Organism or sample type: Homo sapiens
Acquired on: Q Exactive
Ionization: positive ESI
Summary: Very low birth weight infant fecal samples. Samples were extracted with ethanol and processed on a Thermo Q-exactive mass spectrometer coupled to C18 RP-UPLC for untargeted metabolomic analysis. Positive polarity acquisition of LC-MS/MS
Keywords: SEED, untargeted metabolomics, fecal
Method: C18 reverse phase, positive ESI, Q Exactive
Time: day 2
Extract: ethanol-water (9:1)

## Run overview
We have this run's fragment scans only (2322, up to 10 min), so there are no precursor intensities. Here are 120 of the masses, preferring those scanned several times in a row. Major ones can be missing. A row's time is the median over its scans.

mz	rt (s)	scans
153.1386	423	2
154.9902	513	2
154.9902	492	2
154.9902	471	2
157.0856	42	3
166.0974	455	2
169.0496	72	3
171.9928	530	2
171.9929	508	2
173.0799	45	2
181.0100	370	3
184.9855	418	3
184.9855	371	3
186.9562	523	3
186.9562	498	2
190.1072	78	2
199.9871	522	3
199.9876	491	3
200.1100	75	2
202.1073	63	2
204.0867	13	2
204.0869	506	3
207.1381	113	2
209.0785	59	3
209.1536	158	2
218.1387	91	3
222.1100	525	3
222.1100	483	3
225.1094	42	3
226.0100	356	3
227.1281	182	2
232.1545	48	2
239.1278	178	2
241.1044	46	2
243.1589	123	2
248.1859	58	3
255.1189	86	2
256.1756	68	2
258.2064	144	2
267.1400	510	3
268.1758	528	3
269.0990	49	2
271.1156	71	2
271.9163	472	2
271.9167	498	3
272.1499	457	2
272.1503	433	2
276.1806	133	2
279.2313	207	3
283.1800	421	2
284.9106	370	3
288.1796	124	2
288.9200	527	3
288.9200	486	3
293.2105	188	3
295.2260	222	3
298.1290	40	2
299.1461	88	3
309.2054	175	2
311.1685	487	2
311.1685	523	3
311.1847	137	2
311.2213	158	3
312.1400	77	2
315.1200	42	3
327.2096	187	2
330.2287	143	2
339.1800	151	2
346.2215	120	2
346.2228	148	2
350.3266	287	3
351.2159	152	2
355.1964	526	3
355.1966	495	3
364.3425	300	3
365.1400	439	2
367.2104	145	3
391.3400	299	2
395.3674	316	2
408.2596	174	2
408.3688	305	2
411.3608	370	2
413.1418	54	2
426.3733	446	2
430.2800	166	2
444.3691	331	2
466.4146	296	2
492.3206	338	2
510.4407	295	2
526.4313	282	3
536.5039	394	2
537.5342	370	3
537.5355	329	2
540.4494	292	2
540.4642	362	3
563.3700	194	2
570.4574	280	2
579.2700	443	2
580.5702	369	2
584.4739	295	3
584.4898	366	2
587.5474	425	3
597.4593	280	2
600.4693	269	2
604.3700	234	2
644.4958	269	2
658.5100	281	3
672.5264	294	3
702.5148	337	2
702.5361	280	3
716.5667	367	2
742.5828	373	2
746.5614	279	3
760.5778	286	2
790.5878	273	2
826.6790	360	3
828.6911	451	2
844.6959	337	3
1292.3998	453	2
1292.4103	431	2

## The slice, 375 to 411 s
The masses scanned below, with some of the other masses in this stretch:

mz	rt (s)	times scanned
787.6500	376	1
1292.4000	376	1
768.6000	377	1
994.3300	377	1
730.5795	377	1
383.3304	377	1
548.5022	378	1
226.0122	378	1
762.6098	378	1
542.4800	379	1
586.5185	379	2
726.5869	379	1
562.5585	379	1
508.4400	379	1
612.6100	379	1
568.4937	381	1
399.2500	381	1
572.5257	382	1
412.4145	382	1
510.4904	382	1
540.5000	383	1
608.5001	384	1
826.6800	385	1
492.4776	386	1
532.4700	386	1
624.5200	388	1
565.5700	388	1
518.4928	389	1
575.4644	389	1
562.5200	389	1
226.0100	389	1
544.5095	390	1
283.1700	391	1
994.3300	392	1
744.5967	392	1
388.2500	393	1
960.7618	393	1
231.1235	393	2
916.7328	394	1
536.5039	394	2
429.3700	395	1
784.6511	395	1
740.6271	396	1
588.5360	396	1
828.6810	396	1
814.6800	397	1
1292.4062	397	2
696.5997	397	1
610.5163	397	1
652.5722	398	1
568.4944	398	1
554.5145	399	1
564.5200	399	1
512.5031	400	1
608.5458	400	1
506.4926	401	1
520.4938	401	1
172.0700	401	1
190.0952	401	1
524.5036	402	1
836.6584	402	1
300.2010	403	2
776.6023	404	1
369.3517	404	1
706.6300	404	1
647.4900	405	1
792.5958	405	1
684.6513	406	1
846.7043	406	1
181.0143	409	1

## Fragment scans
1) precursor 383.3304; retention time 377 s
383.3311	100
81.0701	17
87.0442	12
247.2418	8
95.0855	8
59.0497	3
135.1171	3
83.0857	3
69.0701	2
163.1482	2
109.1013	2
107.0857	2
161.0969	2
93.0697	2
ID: Ion formula C27H43O+; adduct and structure open. Confidence 0.94. Class: Steroids and steroid derivatives.
Peak assignments:
- 383.3311 C27H43O+ precursor
- 247.2418 C18H31+
- 163.1482 C12H19+
- 161.0969 C11H13O+
- 135.1171 C10H15+
- 109.1013 C8H13+
- 107.0857 C8H11+
- 95.0855 C7H11+
- 93.0697 C7H9+
- 83.0857 C6H11+
- 81.0701 C6H9+
- 69.0701 C5H9+
- 59.0497 C3H7O+
Candidates for C27H42O [M+H]+, with the chance of each:
- 21% 3,5-cholestadien-7-one, CC(C)CCCC(C)C1CCC2C3C(=O)C=C4C=CCCC4(C)C3CCC12C
- 10% Cholest-4,6-Dien-3-One, CC(C)CCCC(C)C1CCC2C3C=CC4=CC(=O)CCC4(C)C3CCC12C
- 69% something else

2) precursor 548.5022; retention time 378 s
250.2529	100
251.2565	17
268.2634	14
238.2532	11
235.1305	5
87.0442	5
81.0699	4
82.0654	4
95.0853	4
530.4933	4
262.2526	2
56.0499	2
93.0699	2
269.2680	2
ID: Tentatively the lipid Cer 35:3;O2 (C35H65NO3, [M+H]+). Confidence 0.53.
Peak assignments:
- 268.2634 C17H34NO+
- 250.2529 C17H32N+
- 238.2532 C16H32N+
- 87.0442 C4H7O2+
- 81.0699 C6H9+

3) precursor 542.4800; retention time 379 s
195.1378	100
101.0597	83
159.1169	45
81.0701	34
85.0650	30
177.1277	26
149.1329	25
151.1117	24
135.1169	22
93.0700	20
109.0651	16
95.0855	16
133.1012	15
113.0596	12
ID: Ranked ion formulas (unconfirmed): C32H64NO5+, score 0.57. Under C32H64NO5+: fragment formulas: 195.1378 C12H19O2+, 177.1277 C12H17O+, 159.1169 C12H15+, 151.1117 C10H15O+, 149.1329 C11H17+, 135.1169 C10H15+, 133.1012 C10H13+, 113.0596 C6H9O2+, 109.0651 C7H9O+, 101.0597 C5H9O2+, 95.0855 C7H11+, 93.0700 C7H9+, 85.0650 C5H9O+, 81.0701 C6H9+. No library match.

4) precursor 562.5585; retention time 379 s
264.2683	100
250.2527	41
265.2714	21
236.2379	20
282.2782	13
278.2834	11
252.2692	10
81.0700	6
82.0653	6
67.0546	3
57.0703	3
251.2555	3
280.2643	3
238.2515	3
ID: Lipid: Cer 37:1;O2 (C37H73NO3, [M+H-H2O]+). Sum composition; the individual chains are not resolved.
Peak assignments:
- 282.2782 C18H36NO+
- 278.2834 C19H36N+
- 264.2683 C18H34N+
- 252.2692 C17H34N+
- 250.2527 C17H32N+
- 236.2379 C16H30N+
- 82.0653 C5H8N+
- 81.0700 C6H9+

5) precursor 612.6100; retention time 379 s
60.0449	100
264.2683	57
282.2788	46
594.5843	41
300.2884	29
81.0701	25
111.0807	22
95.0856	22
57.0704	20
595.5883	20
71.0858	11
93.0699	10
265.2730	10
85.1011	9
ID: Low-mass fragments fit 95.0856 C7H11+, 93.0699 C7H9+, 85.1011 C6H13+, 81.0701 C6H9+, 71.0858 C5H11+, 60.0449 C2H6NO+, 57.0704 C4H9+. Ranked ion formulas (unconfirmed): C42H78NO+, score 0.16. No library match.

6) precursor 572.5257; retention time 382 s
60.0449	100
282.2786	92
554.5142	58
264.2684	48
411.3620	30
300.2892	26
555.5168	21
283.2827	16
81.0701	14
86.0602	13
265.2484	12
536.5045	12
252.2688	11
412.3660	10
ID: Likely formula C34H69NO5 ([M+H]+, ion C34H70NO5+). Confidence 0.97. Class: Sphingolipids.
Peak assignments:
- 554.5142 C34H68NO4+ loss of H2O
- 536.5045 C34H66NO3+ loss of 2 H2O
- 300.2892 C18H38NO2+
- 282.2786 C18H36NO+
- 264.2684 C18H34N+
- 252.2688 C17H34N+
- 86.0602 C4H8NO+
- 81.0701 C6H9+
- 60.0449 C2H6NO+

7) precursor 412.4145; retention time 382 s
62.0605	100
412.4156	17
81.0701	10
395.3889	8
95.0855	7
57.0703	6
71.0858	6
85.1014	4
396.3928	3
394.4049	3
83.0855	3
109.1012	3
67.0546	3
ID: Lipid: NAE 24:0 (C26H53NO2, [M+H]+).
Peak assignments:
- 412.4156 C26H54NO2+ precursor
- 395.3889 C26H51O2+ loss of NH3
- 95.0855 C7H11+
- 85.1014 C6H13+
- 81.0701 C6H9+
- 71.0858 C5H11+
- 62.0605 C2H8NO+
- 57.0703 C4H9+

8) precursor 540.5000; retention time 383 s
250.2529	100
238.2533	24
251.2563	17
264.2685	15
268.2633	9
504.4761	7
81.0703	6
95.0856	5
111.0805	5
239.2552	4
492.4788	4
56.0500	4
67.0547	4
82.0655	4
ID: Ion formula C33H66NO4+; adduct and structure open. Confidence 1.00.
Peak assignments:
- 504.4761 C33H62NO2+ loss of 2 H2O
- 492.4788 C32H62NO2+ loss of CH4O2
- 268.2633 C17H34NO+
- 264.2685 C18H34N+
- 250.2529 C17H32N+
- 238.2533 C16H32N+
- 111.0805 C7H11O+
- 95.0856 C7H11+
- 81.0703 C6H9+

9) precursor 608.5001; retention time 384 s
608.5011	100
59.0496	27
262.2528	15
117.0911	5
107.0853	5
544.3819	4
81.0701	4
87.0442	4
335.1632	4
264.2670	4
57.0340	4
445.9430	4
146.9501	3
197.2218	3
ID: Likely the lipid Cer 38:5;O2 (C38H67NO3, [M+Na]+). This ion alone may not settle the call. Confidence 0.85.
Peak assignments:
- 608.5011 C38H67NNaO3+ precursor
- 262.2528 C18H32N+
- 117.0911 C6H13O2+
- 107.0853 C8H11+
- 87.0442 C4H7O2+
- 81.0701 C6H9+
- 59.0496 C3H7O+
- 57.0340 C3H5O+

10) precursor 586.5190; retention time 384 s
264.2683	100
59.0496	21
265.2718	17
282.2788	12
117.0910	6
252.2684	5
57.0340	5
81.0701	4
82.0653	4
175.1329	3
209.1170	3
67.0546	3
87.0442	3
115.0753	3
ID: Likely formula C38H67NO3 ([M+H]+, ion C38H68NO3+). Confidence 0.91.
Peak assignments:
- 282.2788 C18H36NO+
- 264.2683 C18H34N+
- 252.2684 C17H34N+
- 117.0910 C6H13O2+
- 82.0653 C5H8N+
- 81.0701 C6H9+
- 59.0496 C3H7O+
- 57.0340 C3H5O+

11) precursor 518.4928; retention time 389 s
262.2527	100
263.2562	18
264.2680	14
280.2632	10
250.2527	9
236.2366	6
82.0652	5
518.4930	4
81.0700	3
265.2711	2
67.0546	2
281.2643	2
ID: Likely formula C34H65NO3 ([M+H-H2O]+, ion C34H64NO2+). Confidence 0.97. Class: Sphingolipids.
Peak assignments:
- 518.4930 C34H64NO2+ precursor
- 280.2632 C18H34NO+
- 264.2680 C18H34N+
- 262.2527 C18H32N+
- 250.2527 C17H32N+
- 236.2366 C16H30N+
- 82.0652 C5H8N+

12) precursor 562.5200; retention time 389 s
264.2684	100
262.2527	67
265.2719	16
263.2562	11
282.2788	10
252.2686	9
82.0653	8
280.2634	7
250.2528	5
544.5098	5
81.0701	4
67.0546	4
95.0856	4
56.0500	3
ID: Level 3: Cer 36:3;O2 | C36H67NO3 | [M+H]+. Only the total of carbons and double bonds is known.
Peak assignments:
- 544.5098 C36H66NO2+ loss of H2O
- 282.2788 C18H36NO+
- 280.2634 C18H34NO+
- 264.2684 C18H34N+
- 262.2527 C18H32N+
- 252.2686 C17H34N+
- 250.2528 C17H32N+
- 82.0653 C5H8N+
- 81.0701 C6H9+

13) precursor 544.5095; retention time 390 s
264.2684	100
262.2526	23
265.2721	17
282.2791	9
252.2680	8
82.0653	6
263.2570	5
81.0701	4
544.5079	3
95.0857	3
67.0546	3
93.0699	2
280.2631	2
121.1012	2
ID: Appears at about the same time as scan 12, and together they fit one molecule, C36H67NO3, as [M+H]+ there and [M+H-H2O]+ here. Fragments are those of a ceramide. Mass fits Cer 18:1;O2/18:2, C36H67NO3, as [M+H-H2O]+.
Peak assignments:
- 544.5079 C36H66NO2+ precursor
- 282.2791 C18H36NO+
- 264.2684 C18H34N+
- 262.2526 C18H32N+
- 252.2680 C17H34N+
- 82.0653 C5H8N+

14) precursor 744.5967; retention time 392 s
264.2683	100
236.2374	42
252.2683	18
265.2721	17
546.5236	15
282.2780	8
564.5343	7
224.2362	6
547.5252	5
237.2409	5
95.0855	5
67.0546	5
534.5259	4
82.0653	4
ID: Likely formula C42H81NO9 ([M+H]+, ion C42H82NO9+). Confidence 0.99.
Peak assignments:
- 564.5343 C36H70NO3+
- 546.5236 C36H68NO2+
- 282.2780 C18H36NO+
- 264.2683 C18H34N+
- 252.2683 C17H34N+
- 236.2374 C16H30N+
- 224.2362 C15H30N+
- 95.0855 C7H11+
- 67.0546 C5H7+

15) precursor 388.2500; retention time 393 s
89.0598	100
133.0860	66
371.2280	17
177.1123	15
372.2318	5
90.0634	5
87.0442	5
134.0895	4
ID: Low-mass fragments fit 89.0598 C4H9O2+. Ranked ion formulas (unconfirmed): C20H38NO4S+, score 0.14. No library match.

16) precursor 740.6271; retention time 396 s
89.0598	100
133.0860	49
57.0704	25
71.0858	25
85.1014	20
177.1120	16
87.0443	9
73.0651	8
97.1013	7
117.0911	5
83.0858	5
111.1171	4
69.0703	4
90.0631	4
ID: Likely formula C40H82O10 ([M+NH4]+, ion C40H86NO10+). Confidence 0.91.
Peak assignments:
- 117.0911 C6H13O2+
- 111.1171 C8H15+
- 97.1013 C7H13+
- 87.0443 C4H7O2+
- 85.1014 C6H13+
- 83.0858 C6H11+
- 73.0651 C4H9O+
- 71.0858 C5H11+
- 69.0703 C5H9+
- 57.0704 C4H9+
Candidates for C40H82O10 [M+NH4]+, with the chance of each:
- 16% CCCCCCCCCCCCCCCCCCCCCCOCCOCCOCCOCCOCCOCCOCCOCCOCCO (in silico)
- 84% something else

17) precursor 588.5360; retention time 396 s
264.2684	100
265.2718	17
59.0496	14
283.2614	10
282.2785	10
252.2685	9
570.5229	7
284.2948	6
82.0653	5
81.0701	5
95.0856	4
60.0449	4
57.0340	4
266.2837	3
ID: Likely formula C38H69NO3 ([M+H]+, ion C38H70NO3+). Confidence 0.96. Class: Sphingolipids.
Peak assignments:
- 570.5229 C38H68NO2+ loss of H2O
- 284.2948 C18H38NO+
- 283.2614 C18H35O2+
- 282.2785 C18H36NO+
- 264.2684 C18H34N+
- 252.2685 C17H34N+
- 95.0856 C7H11+
- 82.0653 C5H8N+
- 81.0701 C6H9+
- 60.0449 C2H6NO+
- 59.0496 C3H7O+

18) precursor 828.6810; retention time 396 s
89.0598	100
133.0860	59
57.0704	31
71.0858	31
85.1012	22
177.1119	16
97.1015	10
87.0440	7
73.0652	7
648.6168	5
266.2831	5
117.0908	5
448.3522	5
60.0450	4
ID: Tentative composition C44H94NO12+. Confidence 0.69.
Peak assignments:
- 266.2831 C18H36N+
- 117.0908 C6H13O2+
- 97.1015 C7H13+
- 87.0440 C4H7O2+
- 85.1012 C6H13+
- 73.0652 C4H9O+
- 71.0858 C5H11+
- 57.0704 C4H9+
Candidates for C44H90O12 [M+NH4]+, with the chance of each:
- 17% CCCCCCCCCCCCCCCCCCCCCCOCCOCCOCCOCCOCCOCCOCCOCCOCCOCCOCCO (in silico)
- 83% something else

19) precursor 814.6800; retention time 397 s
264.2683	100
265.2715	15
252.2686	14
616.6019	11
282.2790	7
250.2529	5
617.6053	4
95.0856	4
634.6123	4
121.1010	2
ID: Lipid HexCer 41:1;O3 (C47H91NO9, [M+H]+); chains and positions are not fixed. Confidence 0.95.
Peak assignments:
- 616.6019 C41H78NO2+
- 282.2790 C18H36NO+
- 264.2683 C18H34N+
- 252.2686 C17H34N+
- 250.2529 C17H32N+

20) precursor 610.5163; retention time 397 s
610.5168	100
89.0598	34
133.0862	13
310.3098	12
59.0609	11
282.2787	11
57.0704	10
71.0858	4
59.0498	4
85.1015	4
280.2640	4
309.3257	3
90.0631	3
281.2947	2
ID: Elutes with scan 17, and the two masses fit one molecule, C38H69NO3, as [M+H]+ there and [M+Na]+ here. Lipid Cer 38:4;O2 (C38H69NO3, [M+Na]+); chains and positions are not fixed. This ion alone may not settle the call. Confidence 0.92.
Peak assignments:
- 610.5168 C38H69NNaO3+ precursor
- 310.3098 C20H40NO+
- 282.2787 C18H36NO+
- 280.2640 C18H34NO+
- 85.1015 C6H13+
- 71.0858 C5H11+
- 59.0498 C3H7O+
- 57.0704 C4H9+

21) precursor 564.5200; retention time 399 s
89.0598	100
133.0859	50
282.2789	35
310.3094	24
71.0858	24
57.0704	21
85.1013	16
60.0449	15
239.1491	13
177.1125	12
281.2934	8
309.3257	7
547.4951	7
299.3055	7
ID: Ion formula C32H70NO6+; adduct and structure open. Confidence 0.98. Class: Organooxygen compounds.
Peak assignments:
- 547.4951 C32H67O6+ loss of NH3
- 310.3094 C20H40NO+
- 282.2789 C18H36NO+
- 239.1491 C10H23O6+
- 85.1013 C6H13+
- 71.0858 C5H11+
- 57.0704 C4H9+

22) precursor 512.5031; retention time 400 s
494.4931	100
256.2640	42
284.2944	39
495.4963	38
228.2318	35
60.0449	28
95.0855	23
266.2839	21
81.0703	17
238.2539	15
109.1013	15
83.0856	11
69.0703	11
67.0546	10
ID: Likely formula C32H65NO3 ([M+H]+, ion C32H66NO3+). Confidence 1.00. Class: Sphingolipids.
Peak assignments:
- 494.4931 C32H64NO2+ loss of H2O
- 284.2944 C18H38NO+
- 266.2839 C18H36N+
- 256.2640 C16H34NO+
- 238.2539 C16H32N+
- 228.2318 C14H30NO+
- 109.1013 C8H13+
- 95.0855 C7H11+
- 83.0856 C6H11+
- 81.0703 C6H9+
- 69.0703 C5H9+
- 67.0546 C5H7+
- 60.0449 C2H6NO+

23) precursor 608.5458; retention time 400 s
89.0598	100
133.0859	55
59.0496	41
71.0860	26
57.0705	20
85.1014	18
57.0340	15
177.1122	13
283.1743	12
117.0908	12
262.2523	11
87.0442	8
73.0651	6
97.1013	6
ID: Likely formula C34H70O7 ([M+NH4]+, ion C34H74NO7+). Confidence 0.94.
Peak assignments:
- 283.1743 C12H27O7+
- 262.2523 C18H32N+
- 117.0908 C6H13O2+
- 97.1013 C7H13+
- 87.0442 C4H7O2+
- 85.1014 C6H13+
- 73.0651 C4H9O+
- 71.0860 C5H11+
- 59.0496 C3H7O+
- 57.0705 C4H9+
- 57.0340 C3H5O+
Candidates for C34H70O7 [M+NH4]+, with the chance of each:
- 15% CCCCCCCCCCCCCCCCCCCCCCOCCOCCOCCOCCOCCOCCO (in silico)
- 3% CCCCCCCCCCCCCCCCCCCCCOCC(C)OCCOCCOCCOCCOCCO (in silico)
- 3% CCCCCCCCCCCCCCCCCCCCOCC(C)OCC(C)OCCOCCOCCOCCO (in silico)
- 79% something else

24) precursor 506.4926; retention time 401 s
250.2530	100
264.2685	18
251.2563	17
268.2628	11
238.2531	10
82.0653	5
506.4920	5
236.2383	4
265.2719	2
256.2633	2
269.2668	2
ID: Likely formula C33H65NO3 ([M+H-H2O]+, ion C33H64NO2+). Confidence 0.99. Class: Sphingolipids.
Peak assignments:
- 506.4920 C33H64NO2+ precursor
- 268.2628 C17H34NO+
- 264.2685 C18H34N+
- 250.2530 C17H32N+
- 238.2531 C16H32N+
- 236.2383 C16H30N+
- 82.0653 C5H8N+

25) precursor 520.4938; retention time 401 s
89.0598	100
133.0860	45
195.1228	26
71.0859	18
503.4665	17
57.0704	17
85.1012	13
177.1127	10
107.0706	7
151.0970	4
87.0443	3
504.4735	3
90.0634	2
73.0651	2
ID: [M+NH4]+ of C30H62O5; a weak lead is 2-[2-[2-(2-docosoxyethoxy)ethoxy]ethoxy]ethanol, CCCCCCCCCCCCCCCCCCCCCCOCCOCCOCCOCCO or something close to it. Confidence 0.58. Class: Organooxygen compounds.
Peak assignments:
- 503.4665 C30H63O5+ loss of NH3
- 195.1228 C8H19O5+
- 107.0706 C4H11O3+
- 85.1012 C6H13+
- 71.0859 C5H11+
- 57.0704 C4H9+

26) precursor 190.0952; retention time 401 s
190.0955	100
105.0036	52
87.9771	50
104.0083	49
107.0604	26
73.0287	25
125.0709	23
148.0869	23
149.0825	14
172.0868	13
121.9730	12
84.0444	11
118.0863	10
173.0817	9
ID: Low-mass fragments fit 118.0863 C5H12NO2+, 107.0604 C6H7N2+, 84.0444 C4H6NO+. No formula scored well. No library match.

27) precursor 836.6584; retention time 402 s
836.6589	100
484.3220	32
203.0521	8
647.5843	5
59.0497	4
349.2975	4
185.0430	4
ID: Likely the lipid HexCer 41:1;O3 (C47H91NO9, [M+Na]+). This ion alone may not settle the call. Confidence 0.86.
Peak assignments:
- 836.6589 C47H91NNaO9+ precursor
- 647.5843 C38H79O7+
- 484.3220 C24H47NNaO7+
- 203.0521 C6H12NaO6+
- 185.0430 C6H10NaO5+
- 59.0497 C3H7O+

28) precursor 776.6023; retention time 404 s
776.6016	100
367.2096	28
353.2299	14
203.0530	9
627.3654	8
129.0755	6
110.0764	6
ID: Tentatively the lipid HexCer 38:2;O2 (C44H83NO8, [M+Na]+). This scan alone may not settle the call. Confidence 0.66.
Peak assignments:
- 776.6016 C44H83NNaO8+ precursor
- 203.0530 C6H12NaO6+

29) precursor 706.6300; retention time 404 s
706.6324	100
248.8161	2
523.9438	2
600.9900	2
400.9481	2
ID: Ion formula C42H85NNaO5+; adduct and structure open. This ion alone may not settle the call.

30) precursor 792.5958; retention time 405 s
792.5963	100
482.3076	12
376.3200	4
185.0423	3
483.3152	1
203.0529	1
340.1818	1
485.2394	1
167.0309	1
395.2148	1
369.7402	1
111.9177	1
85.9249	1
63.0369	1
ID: Likely formula C44H83NO9 ([M+Na]+, ion C44H83NNaO9+). Confidence 0.91.
Peak assignments:
- 792.5963 C44H83NNaO9+ precursor
- 482.3076 C24H45NNaO7+
- 203.0529 C6H12NaO6+
- 185.0423 C6H10NaO5+
- 167.0309 C6H8NaO4+

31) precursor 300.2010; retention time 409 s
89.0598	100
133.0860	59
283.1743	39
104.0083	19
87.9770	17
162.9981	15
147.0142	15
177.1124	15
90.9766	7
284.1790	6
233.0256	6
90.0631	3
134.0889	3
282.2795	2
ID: [M+NH4]+ of C12H26O7, probably Hexaethylene glycol, OCCOCCOCCOCCOCCOCCO. Confidence 0.71. Class: Organooxygen compounds.
Peak assignments:
- 283.1743 C12H27O7+ loss of NH3
- 133.0860 C6H13O3+
- 89.0598 C4H9O2+
Candidates for C12H26O7 [M+NH4]+, with the chance of each:
- 71% Hexaethylene glycol, OCCOCCOCCOCCOCCOCCO
- 29% something else

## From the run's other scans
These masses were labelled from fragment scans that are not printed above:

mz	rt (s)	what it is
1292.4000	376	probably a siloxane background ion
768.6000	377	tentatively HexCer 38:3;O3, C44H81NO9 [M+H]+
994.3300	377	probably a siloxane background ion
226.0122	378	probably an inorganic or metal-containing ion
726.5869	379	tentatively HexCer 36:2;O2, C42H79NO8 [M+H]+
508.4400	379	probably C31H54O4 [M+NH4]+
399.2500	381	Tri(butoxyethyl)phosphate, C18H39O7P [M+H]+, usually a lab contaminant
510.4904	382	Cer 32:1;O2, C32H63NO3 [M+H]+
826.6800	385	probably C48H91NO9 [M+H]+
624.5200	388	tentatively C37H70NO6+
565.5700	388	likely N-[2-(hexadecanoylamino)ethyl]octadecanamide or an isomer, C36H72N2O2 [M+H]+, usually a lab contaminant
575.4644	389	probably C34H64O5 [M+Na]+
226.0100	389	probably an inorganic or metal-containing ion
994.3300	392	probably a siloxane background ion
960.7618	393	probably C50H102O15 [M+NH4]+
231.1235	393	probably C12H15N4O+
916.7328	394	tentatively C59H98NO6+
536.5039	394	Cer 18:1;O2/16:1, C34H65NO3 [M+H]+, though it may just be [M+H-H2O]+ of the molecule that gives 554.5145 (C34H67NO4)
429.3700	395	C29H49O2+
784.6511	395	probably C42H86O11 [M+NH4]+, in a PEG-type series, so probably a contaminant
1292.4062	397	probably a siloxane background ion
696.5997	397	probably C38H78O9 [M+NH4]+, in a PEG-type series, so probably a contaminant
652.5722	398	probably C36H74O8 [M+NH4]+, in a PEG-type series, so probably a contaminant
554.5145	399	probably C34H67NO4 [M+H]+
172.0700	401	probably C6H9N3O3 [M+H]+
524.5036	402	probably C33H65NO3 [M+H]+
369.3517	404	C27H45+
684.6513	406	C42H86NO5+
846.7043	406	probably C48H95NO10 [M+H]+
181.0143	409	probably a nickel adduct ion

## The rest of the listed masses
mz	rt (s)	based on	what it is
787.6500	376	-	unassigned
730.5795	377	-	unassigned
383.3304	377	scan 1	C27H43O+
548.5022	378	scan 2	tentatively Cer 35:3;O2, C35H65NO3 [M+H]+
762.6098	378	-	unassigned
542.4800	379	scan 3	unassigned
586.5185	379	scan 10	probably C38H67NO3 [M+H]+
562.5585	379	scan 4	Cer 37:1;O2, C37H73NO3 [M+H-H2O]+
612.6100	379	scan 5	unassigned
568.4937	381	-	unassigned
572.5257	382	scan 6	probably C34H69NO5 [M+H]+
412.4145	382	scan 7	NAE 24:0, C26H53NO2 [M+H]+
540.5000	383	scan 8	C33H66NO4+
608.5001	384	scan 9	likely Cer 38:5;O2, C38H67NO3 [M+Na]+
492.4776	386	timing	probably [M+H-H2O]+ of the molecule that gives 510.4904 (Cer 32:1;O2)
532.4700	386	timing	probably [M+Na]+ of the molecule that gives 510.4904 (Cer 32:1;O2)
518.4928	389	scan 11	probably C34H65NO3 [M+H-H2O]+
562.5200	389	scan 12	Cer 36:3;O2, C36H67NO3 [M+H]+
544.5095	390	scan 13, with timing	probably [M+H-H2O]+ of the molecule that gives 562.5200 (Cer 36:3;O2)
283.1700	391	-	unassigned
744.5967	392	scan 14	probably C42H81NO9 [M+H]+
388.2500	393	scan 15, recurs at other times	unassigned (perhaps background, or a peak's tail)
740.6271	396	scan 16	probably C40H82O10 [M+NH4]+, in a PEG-type series, so probably a contaminant
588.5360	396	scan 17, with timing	probably [M+H]+ of the molecule that gives 610.5163 (likely Cer 38:4;O2)
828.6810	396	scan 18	tentatively C44H94NO12+, in a PEG-type series, so probably a contaminant
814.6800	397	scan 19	HexCer 41:1;O3, C47H91NO9 [M+H]+
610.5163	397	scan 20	likely Cer 38:4;O2, C38H69NO3 [M+Na]+
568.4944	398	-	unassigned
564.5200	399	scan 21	C32H70NO6+, in a PEG-type series, so probably a contaminant
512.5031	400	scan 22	probably C32H65NO3 [M+H]+
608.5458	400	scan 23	probably C34H70O7 [M+NH4]+, in a PEG-type series, so probably a contaminant
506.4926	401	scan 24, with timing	probably [M+H-H2O]+ of the molecule that gives 524.5036 (C33H65NO3)
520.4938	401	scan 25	tentatively 2-[2-[2-(2-docosoxyethoxy)ethoxy]ethoxy]ethanol or an isomer, C30H62O5 [M+NH4]+, usually a lab contaminant
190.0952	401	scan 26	unassigned
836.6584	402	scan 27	likely HexCer 41:1;O3, C47H91NO9 [M+Na]+
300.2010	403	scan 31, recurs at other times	likely Hexaethylene glycol, C12H26O7 [M+NH4]+, usually a lab contaminant (perhaps background, or a peak's tail)
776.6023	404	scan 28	tentatively HexCer 38:2;O2, C44H83NO8 [M+Na]+
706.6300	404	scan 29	probably C42H85NNaO5+
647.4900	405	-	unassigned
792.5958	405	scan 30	probably C44H83NO9 [M+Na]+

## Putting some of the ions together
- At 382 s, 3 masses probably come from one molecule, Cer 32:1;O2 (C32H63NO3): 510.4904 [M+H]+, 532.4700 [M+Na]+ and 492.4776 [M+H-H2O]+.
- At 389 s, 2 masses probably come from one molecule, Cer 36:3;O2 (C36H67NO3): 562.5200 [M+H]+ and 544.5095 [M+H-H2O]+.
- At 397 s, 2 masses probably come from one molecule, likely Cer 38:4;O2 (C38H69NO3): 610.5163 [M+Na]+ and 588.5360 [M+H]+.
- At 402 s, 2 masses probably come from one molecule, C33H65NO3: 524.5036 [M+H]+ and 506.4926 [M+H-H2O]+.